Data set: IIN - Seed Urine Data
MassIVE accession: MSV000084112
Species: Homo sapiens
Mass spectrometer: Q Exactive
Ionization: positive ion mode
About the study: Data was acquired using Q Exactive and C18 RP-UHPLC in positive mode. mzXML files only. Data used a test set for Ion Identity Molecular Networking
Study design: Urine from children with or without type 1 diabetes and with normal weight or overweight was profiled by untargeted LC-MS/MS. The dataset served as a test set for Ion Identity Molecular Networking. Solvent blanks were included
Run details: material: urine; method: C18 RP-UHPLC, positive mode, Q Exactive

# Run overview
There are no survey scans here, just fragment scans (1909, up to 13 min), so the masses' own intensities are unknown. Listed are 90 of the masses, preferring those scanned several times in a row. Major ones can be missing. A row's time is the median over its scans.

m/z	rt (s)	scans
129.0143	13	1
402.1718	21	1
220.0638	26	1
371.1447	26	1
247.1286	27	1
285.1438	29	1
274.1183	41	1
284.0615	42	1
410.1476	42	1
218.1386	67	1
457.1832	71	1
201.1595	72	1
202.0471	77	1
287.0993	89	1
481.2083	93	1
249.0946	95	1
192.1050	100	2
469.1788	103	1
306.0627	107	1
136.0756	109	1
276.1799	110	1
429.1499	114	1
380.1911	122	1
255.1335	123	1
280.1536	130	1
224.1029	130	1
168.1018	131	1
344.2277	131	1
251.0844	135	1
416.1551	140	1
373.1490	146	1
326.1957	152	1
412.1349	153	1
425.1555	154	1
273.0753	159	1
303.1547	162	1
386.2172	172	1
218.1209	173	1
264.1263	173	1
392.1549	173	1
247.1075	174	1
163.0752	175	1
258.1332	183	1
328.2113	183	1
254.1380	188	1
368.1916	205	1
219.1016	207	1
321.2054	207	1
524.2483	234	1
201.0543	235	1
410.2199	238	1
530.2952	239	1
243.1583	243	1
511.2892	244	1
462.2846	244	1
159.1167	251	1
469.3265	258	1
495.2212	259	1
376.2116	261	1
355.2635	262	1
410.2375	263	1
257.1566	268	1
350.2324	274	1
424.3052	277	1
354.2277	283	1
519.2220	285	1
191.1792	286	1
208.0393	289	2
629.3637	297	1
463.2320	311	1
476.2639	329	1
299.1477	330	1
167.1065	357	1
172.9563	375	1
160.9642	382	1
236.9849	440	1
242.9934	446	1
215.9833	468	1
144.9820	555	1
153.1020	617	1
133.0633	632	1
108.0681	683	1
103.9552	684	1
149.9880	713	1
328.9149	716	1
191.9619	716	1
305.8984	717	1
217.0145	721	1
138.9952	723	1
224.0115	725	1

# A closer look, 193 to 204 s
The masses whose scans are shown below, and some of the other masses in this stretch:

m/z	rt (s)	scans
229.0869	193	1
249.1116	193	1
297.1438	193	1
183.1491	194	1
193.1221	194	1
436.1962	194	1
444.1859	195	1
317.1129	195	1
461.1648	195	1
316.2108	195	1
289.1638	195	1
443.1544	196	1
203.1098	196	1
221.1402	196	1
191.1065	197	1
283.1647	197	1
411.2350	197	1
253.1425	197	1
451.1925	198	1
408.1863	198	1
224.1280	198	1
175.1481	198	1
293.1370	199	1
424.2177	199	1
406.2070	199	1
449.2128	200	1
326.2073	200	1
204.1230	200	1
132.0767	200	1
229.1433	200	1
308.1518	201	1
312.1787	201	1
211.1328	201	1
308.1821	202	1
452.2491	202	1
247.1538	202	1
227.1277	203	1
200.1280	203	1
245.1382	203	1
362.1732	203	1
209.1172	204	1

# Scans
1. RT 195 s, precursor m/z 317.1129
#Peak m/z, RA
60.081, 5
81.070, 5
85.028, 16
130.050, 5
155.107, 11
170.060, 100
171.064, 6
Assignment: C16H17N2O5+; most likely C16H16N2O5 as [M+H]+. No structure assigned. Confidence 0.88.
Annotated peaks:
60.081 C3H10N+
81.070 C6H9+
85.028 C4H5O2+
130.050 C5H8NO3+ (loss of C11H9NO2)
170.060 C11H8NO+ (loss of C5H9NO4)
Chance of each structure for C16H16N2O5 [M+H]+:
O=C(O)CCC(NC(=O)C=Cc1c[nH]c2ccccc12)C(=O)O (in silico) 0.12
O=C(O)CCC(NC(=O)C=Cc1cc2ccccc2[nH]1)C(=O)O (in silico) 0.05
something else 0.83

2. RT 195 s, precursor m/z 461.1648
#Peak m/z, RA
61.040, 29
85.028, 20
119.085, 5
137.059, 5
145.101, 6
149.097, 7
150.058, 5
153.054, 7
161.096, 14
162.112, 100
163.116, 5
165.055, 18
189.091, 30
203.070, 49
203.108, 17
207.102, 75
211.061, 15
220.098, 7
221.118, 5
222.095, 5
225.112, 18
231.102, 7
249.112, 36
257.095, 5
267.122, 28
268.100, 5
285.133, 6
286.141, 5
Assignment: C20H29O12+; most likely C20H28O12 as [M+H]+. No structure assigned. Confidence 0.91.
Annotated peaks:
85.028 C4H5O2+
119.085 C9H11+
137.059 C8H9O2+
145.101 C11H13+
149.097 C10H13O+
153.054 C8H9O3+
161.096 C11H13O+
165.055 C9H9O3+
189.091 C12H13O2+
203.070 C12H11O3+
207.102 C12H15O3+
211.061 C10H11O5+
221.118 C13H17O3+
225.112 C12H17O4+
231.102 C14H15O3+
249.112 C14H17O4+
267.122 C14H19O5+ (loss of C6H10O7)
285.133 C14H21O6+ (loss of C6H8O6)

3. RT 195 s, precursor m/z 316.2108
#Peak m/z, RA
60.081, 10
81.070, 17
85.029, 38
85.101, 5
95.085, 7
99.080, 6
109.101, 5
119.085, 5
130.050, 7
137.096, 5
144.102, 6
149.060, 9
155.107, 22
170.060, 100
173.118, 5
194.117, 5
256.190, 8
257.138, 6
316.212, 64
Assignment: Ion formula C16H30NO5+; adduct and structure open.

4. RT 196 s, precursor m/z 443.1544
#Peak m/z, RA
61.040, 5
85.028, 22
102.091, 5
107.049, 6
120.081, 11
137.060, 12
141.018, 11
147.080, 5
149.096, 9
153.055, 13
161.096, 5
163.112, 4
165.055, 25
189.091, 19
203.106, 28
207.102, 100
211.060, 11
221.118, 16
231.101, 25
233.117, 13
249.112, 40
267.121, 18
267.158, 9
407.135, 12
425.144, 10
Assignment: Comes out with scan 2, and the two masses fit one molecule, C20H28O12, as [M+H]+ there and [M+H-H2O]+ here. Going by this scan only: Precursor loses H2O to 425.144. Low-mass fragments fit 153.055 C8H9O3+, 149.096 C10H13O+, 120.081 C8H10N+, 107.049 C7H7O+, 85.028 C4H5O2+. Formula candidates: C21H23N4O7+, score 0.08.

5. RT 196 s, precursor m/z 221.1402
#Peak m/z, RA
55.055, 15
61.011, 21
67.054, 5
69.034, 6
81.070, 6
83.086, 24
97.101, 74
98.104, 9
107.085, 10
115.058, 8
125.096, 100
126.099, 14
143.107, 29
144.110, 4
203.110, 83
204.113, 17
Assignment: Tentative composition C10H22NO2S+. The selected precursor is its M+1 isotope peak. Confidence 0.89.

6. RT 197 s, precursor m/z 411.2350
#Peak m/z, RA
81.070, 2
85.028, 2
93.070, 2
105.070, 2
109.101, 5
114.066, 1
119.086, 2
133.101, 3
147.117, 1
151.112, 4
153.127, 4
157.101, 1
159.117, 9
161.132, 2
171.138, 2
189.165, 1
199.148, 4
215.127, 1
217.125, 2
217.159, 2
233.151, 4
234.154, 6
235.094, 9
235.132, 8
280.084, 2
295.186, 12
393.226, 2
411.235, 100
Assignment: Precursor loses H2O to 393.226. Low-mass fragments fit 171.138 C10H19O2+, 161.132 C12H17+, 159.117 C12H15+, 157.101 C12H13+, 153.127 C10H17O+, 151.112 C10H15O+, 147.117 C11H15+, 133.101 C10H13+, 119.086 C9H11+, 109.101 C8H13+, 105.070 C8H9+, 93.070 C7H9+, 85.028 C4H5O2+, 81.070 C6H9+.

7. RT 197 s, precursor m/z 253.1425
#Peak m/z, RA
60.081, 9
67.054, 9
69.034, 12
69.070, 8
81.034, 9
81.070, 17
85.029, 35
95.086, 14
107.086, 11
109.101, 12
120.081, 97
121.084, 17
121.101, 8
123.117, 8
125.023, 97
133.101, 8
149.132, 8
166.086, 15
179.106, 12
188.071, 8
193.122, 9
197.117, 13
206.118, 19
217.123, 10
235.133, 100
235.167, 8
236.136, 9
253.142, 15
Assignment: Precursor loses H2O to 235.133, C6H10O4 to 107.086. Low-mass fragments fit 149.132 C11H17+, 133.101 C10H13+, 125.023 C6H5O3+, 123.117 C9H15+, 121.101 C9H13+, 120.081 C8H10N+, 109.101 C8H13+, 107.086 C8H11+, 95.086 C7H11+, 85.029 C4H5O2+, 81.070 C6H9+, 81.034 C5H5O+, 69.070 C5H9+, 69.034 C4H5O+, 67.054 C5H7+, 60.081 C3H10N+.

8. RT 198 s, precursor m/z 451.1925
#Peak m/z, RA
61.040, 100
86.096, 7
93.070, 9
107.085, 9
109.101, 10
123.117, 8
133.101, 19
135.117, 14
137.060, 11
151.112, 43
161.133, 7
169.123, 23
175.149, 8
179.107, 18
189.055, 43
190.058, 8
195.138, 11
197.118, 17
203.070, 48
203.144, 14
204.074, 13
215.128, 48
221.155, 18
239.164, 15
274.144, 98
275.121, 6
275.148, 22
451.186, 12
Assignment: C21H32NaO9+; most likely C21H32O9 as [M+Na]+. No structure assigned. Another ion of the same compound would help confirm this. Confidence 0.78.
Annotated peaks:
93.070 C7H9+
107.085 C8H11+
109.101 C8H13+
123.117 C9H15+
133.101 C10H13+
135.117 C10H15+
137.060 C8H9O2+
151.112 C10H15O+
161.133 C12H17+
169.123 C10H17O2+
175.149 C13H19+
179.107 C11H15O2+
189.055 C11H9O3+
195.138 C12H19O2+
197.118 C11H17O3+
203.070 C12H11O3+
203.144 C14H19O+
215.128 C11H19O4+
239.164 C14H23O3+

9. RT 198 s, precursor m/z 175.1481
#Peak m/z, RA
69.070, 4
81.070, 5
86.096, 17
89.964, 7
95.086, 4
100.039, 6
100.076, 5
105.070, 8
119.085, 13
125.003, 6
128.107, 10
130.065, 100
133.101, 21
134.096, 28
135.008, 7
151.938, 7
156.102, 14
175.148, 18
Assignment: Precursor loses C3H6 to 133.101, C4H8 to 119.085. Low-mass fragments fit 133.101 C10H13+, 119.085 C9H11+, 105.070 C8H9+.

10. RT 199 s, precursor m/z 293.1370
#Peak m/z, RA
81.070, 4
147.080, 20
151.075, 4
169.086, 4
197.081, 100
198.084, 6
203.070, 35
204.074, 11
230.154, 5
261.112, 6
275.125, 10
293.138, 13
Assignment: Tentative composition C16H21O5+. This scan alone may not settle the call. Confidence 0.52.
Annotated peaks:
81.070 C6H9+
147.080 C10H11O+ (loss of C6H10O4)
151.075 C9H11O2+ (loss of C7H10O3)
169.086 C9H13O3+ (loss of C7H8O2)
197.081 C10H13O4+ (loss of C6H8O)
203.070 C12H11O3+ (loss of C4H10O2)
261.112 C15H17O4+ (loss of CH4O)
293.138 C16H21O5+ precursor

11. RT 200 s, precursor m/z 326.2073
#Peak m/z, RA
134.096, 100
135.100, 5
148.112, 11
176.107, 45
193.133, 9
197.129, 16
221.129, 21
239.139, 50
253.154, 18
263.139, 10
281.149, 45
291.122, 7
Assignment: Tentative composition C16H28N3O4+. Confidence 0.59.
Annotated peaks:
134.096 C9H12N+ (loss of C7H16N2O4)
148.112 C10H14N+ (loss of C6H14N2O4)
176.107 C11H14NO+ (loss of C5H14N2O3)
193.133 C11H17N2O+ (loss of C5H11NO3)
197.129 C10H17N2O2+ (loss of C6H11NO2)
221.129 C12H17N2O2+ (loss of C4H11NO2)
239.139 C12H19N2O3+ (loss of C4H9NO)
253.154 C13H21N2O3+ (loss of C3H7NO)
263.139 C14H19N2O3+
281.149 C14H21N2O4+ (loss of C2H7N)

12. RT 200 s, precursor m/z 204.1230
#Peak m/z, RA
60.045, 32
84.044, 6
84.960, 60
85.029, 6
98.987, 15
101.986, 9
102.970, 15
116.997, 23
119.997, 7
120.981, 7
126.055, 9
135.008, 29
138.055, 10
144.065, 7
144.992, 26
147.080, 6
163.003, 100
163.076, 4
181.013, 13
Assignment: Tentative composition C9H18NO4+. This spectrum alone may not be enough to confirm it. Much of the strong signal is not assigned to this ion.

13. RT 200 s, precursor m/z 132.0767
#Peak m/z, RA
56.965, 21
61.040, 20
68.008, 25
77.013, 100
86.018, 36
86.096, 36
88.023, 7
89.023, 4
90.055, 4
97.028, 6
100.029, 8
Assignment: C4H10N3O2+; most likely C4H9N3O2 as [M+H]+. No structure assigned. Much of the strong signal is not assigned to this ion.

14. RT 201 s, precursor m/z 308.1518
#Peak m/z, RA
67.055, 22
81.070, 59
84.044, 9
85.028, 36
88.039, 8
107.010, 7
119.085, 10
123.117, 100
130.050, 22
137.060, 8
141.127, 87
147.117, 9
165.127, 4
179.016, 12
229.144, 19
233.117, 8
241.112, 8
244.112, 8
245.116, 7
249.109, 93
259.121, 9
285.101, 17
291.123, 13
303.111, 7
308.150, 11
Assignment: C13H26NO5S+; most likely C13H25NO5S as [M+H]+. No structure assigned. Confidence 0.87.
Annotated peaks:
67.055 C5H7+
81.070 C6H9+
84.044 C4H6NO+
85.028 C4H5O2+
88.039 C3H6NO2+
119.085 C9H11+
123.117 C9H15+ (loss of C4H11NO5S)
130.050 C5H8NO3+ (loss of C8H18O2S)
137.060 C8H9O2+
141.127 C9H17O+ (loss of C4H9NO4S)
147.117 C11H15+
165.127 C11H17O+
229.144 C12H21O4+ (loss of CH5NOS)
308.150 C13H26NO5S+ precursor

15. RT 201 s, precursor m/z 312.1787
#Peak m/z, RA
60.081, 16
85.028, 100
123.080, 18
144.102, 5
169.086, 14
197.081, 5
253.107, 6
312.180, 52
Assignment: Tentative composition C16H26NO5+. Confidence 0.74.
Annotated peaks:
60.081 C3H10N+
85.028 C4H5O2+
123.080 C8H11O+ (loss of C8H15NO4)
144.102 C7H14NO2+ (loss of C9H12O3)
169.086 C9H13O3+ (loss of C7H13NO2)
197.081 C10H13O4+ (loss of C6H13NO)
253.107 C13H17O5+ (loss of C3H9N)
312.180 C16H26NO5+ precursor

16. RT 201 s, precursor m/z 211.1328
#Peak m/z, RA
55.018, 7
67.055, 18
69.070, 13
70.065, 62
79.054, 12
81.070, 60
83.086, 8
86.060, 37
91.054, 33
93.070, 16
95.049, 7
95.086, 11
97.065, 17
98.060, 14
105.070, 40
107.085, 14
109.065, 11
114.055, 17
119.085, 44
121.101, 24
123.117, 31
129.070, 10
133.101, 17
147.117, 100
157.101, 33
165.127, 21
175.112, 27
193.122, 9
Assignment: Precursor loses 2 H2O to 175.112, CH2O2 to 165.127, 3 H2O to 157.101, CH2O2 + H2O to 147.117. Low-mass fragments fit 165.127 C11H17O+, 147.117 C11H15+, 133.101 C10H13+, 123.117 C9H15+, 121.101 C9H13+, 119.085 C9H11+, 109.065 C7H9O+, 107.085 C8H11+, 105.070 C8H9+, 97.065 C6H9O+, 95.086 C7H11+, 95.049 C6H7O+, 93.070 C7H9+, 91.054 C7H7+, 83.086 C6H11+, 81.070 C6H9+, 79.054 C6H7+, 69.070 C5H9+, 67.055 C5H7+, 55.018 C3H3O+.

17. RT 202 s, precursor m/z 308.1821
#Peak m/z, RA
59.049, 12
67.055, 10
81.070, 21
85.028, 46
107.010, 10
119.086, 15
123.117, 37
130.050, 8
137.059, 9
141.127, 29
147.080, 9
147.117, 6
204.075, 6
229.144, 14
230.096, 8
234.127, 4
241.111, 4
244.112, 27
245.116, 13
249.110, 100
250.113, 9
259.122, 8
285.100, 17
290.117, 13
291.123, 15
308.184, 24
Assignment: Precursor loses C3H9N to 249.110. Low-mass fragments fit 141.127 C9H17O+, 130.050 C5H8NO3+, 123.117 C9H15+, 85.028 C4H5O2+, 81.070 C6H9+, 67.055 C5H7+, 59.049 C3H7O+.

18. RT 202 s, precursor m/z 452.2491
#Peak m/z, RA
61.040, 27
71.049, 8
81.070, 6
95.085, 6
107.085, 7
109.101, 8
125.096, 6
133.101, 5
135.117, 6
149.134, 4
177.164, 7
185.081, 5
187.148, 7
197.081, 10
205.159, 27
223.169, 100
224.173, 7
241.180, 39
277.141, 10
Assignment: C20H38NO10+; most likely C20H34O10 as [M+NH4]+. No structure assigned. Confidence 0.80.
Annotated peaks:
71.049 C4H7O+
81.070 C6H9+
95.085 C7H11+
107.085 C8H11+
109.101 C8H13+
125.096 C8H13O+
133.101 C10H13+
135.117 C10H15+
177.164 C13H21+
185.081 C9H13O4+
187.148 C14H19+
197.081 C10H13O4+
205.159 C14H21O+
223.169 C14H23O2+
241.180 C14H25O3+

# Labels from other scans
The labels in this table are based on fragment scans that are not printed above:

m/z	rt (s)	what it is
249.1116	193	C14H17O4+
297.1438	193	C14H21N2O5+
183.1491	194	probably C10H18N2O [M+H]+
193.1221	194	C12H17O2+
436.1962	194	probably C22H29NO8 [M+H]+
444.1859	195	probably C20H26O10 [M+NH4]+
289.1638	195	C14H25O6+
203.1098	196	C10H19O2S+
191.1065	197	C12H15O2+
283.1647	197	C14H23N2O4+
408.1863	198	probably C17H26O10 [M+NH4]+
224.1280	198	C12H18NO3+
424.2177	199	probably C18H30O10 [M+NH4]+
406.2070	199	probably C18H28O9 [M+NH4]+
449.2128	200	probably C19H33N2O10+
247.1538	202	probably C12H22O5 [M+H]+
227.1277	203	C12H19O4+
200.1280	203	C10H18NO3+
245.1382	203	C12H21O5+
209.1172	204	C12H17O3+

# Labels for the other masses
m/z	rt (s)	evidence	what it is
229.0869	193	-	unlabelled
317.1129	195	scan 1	probably C16H16N2O5 [M+H]+
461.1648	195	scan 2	probably C20H28O12 [M+H]+
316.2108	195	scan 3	probably C16H30NO5+
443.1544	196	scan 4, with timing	probably [M+H-H2O]+ of the molecule that gives 461.1648 (C20H28O12)
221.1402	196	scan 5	perhaps an isotope peak of C10H22NO2S+
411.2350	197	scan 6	unlabelled
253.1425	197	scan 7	unlabelled
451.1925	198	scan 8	probably C21H32O9 [M+Na]+
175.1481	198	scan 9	unlabelled
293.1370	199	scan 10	tentatively C16H21O5+
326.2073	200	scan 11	tentatively C16H28N3O4+
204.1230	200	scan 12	tentatively C9H18NO4+ (the spectrum may be mixed)
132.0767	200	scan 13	probably C4H9N3O2 [M+H]+ (the spectrum may be mixed)
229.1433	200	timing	probably [M+H-H2O]+ of the molecule that gives 247.1538 (C12H22O5)
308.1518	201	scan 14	probably C13H25NO5S [M+H]+
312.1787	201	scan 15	tentatively C16H26NO5+
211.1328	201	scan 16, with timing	probably [M+H-2H2O]+ of the molecule that gives 247.1538 (C12H22O5)
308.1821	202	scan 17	unlabelled
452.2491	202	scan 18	probably C20H34O10 [M+NH4]+
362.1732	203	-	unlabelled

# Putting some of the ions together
- At 195 s, 2 masses probably come from one molecule, C20H28O12: 461.1648 [M+H]+ and 443.1544 [M+H-H2O]+.
- At 202 s, 3 masses probably come from one molecule, C12H22O5: 247.1538 [M+H]+, 229.1433 [M+H-H2O]+ and 211.1328 [M+H-2H2O]+.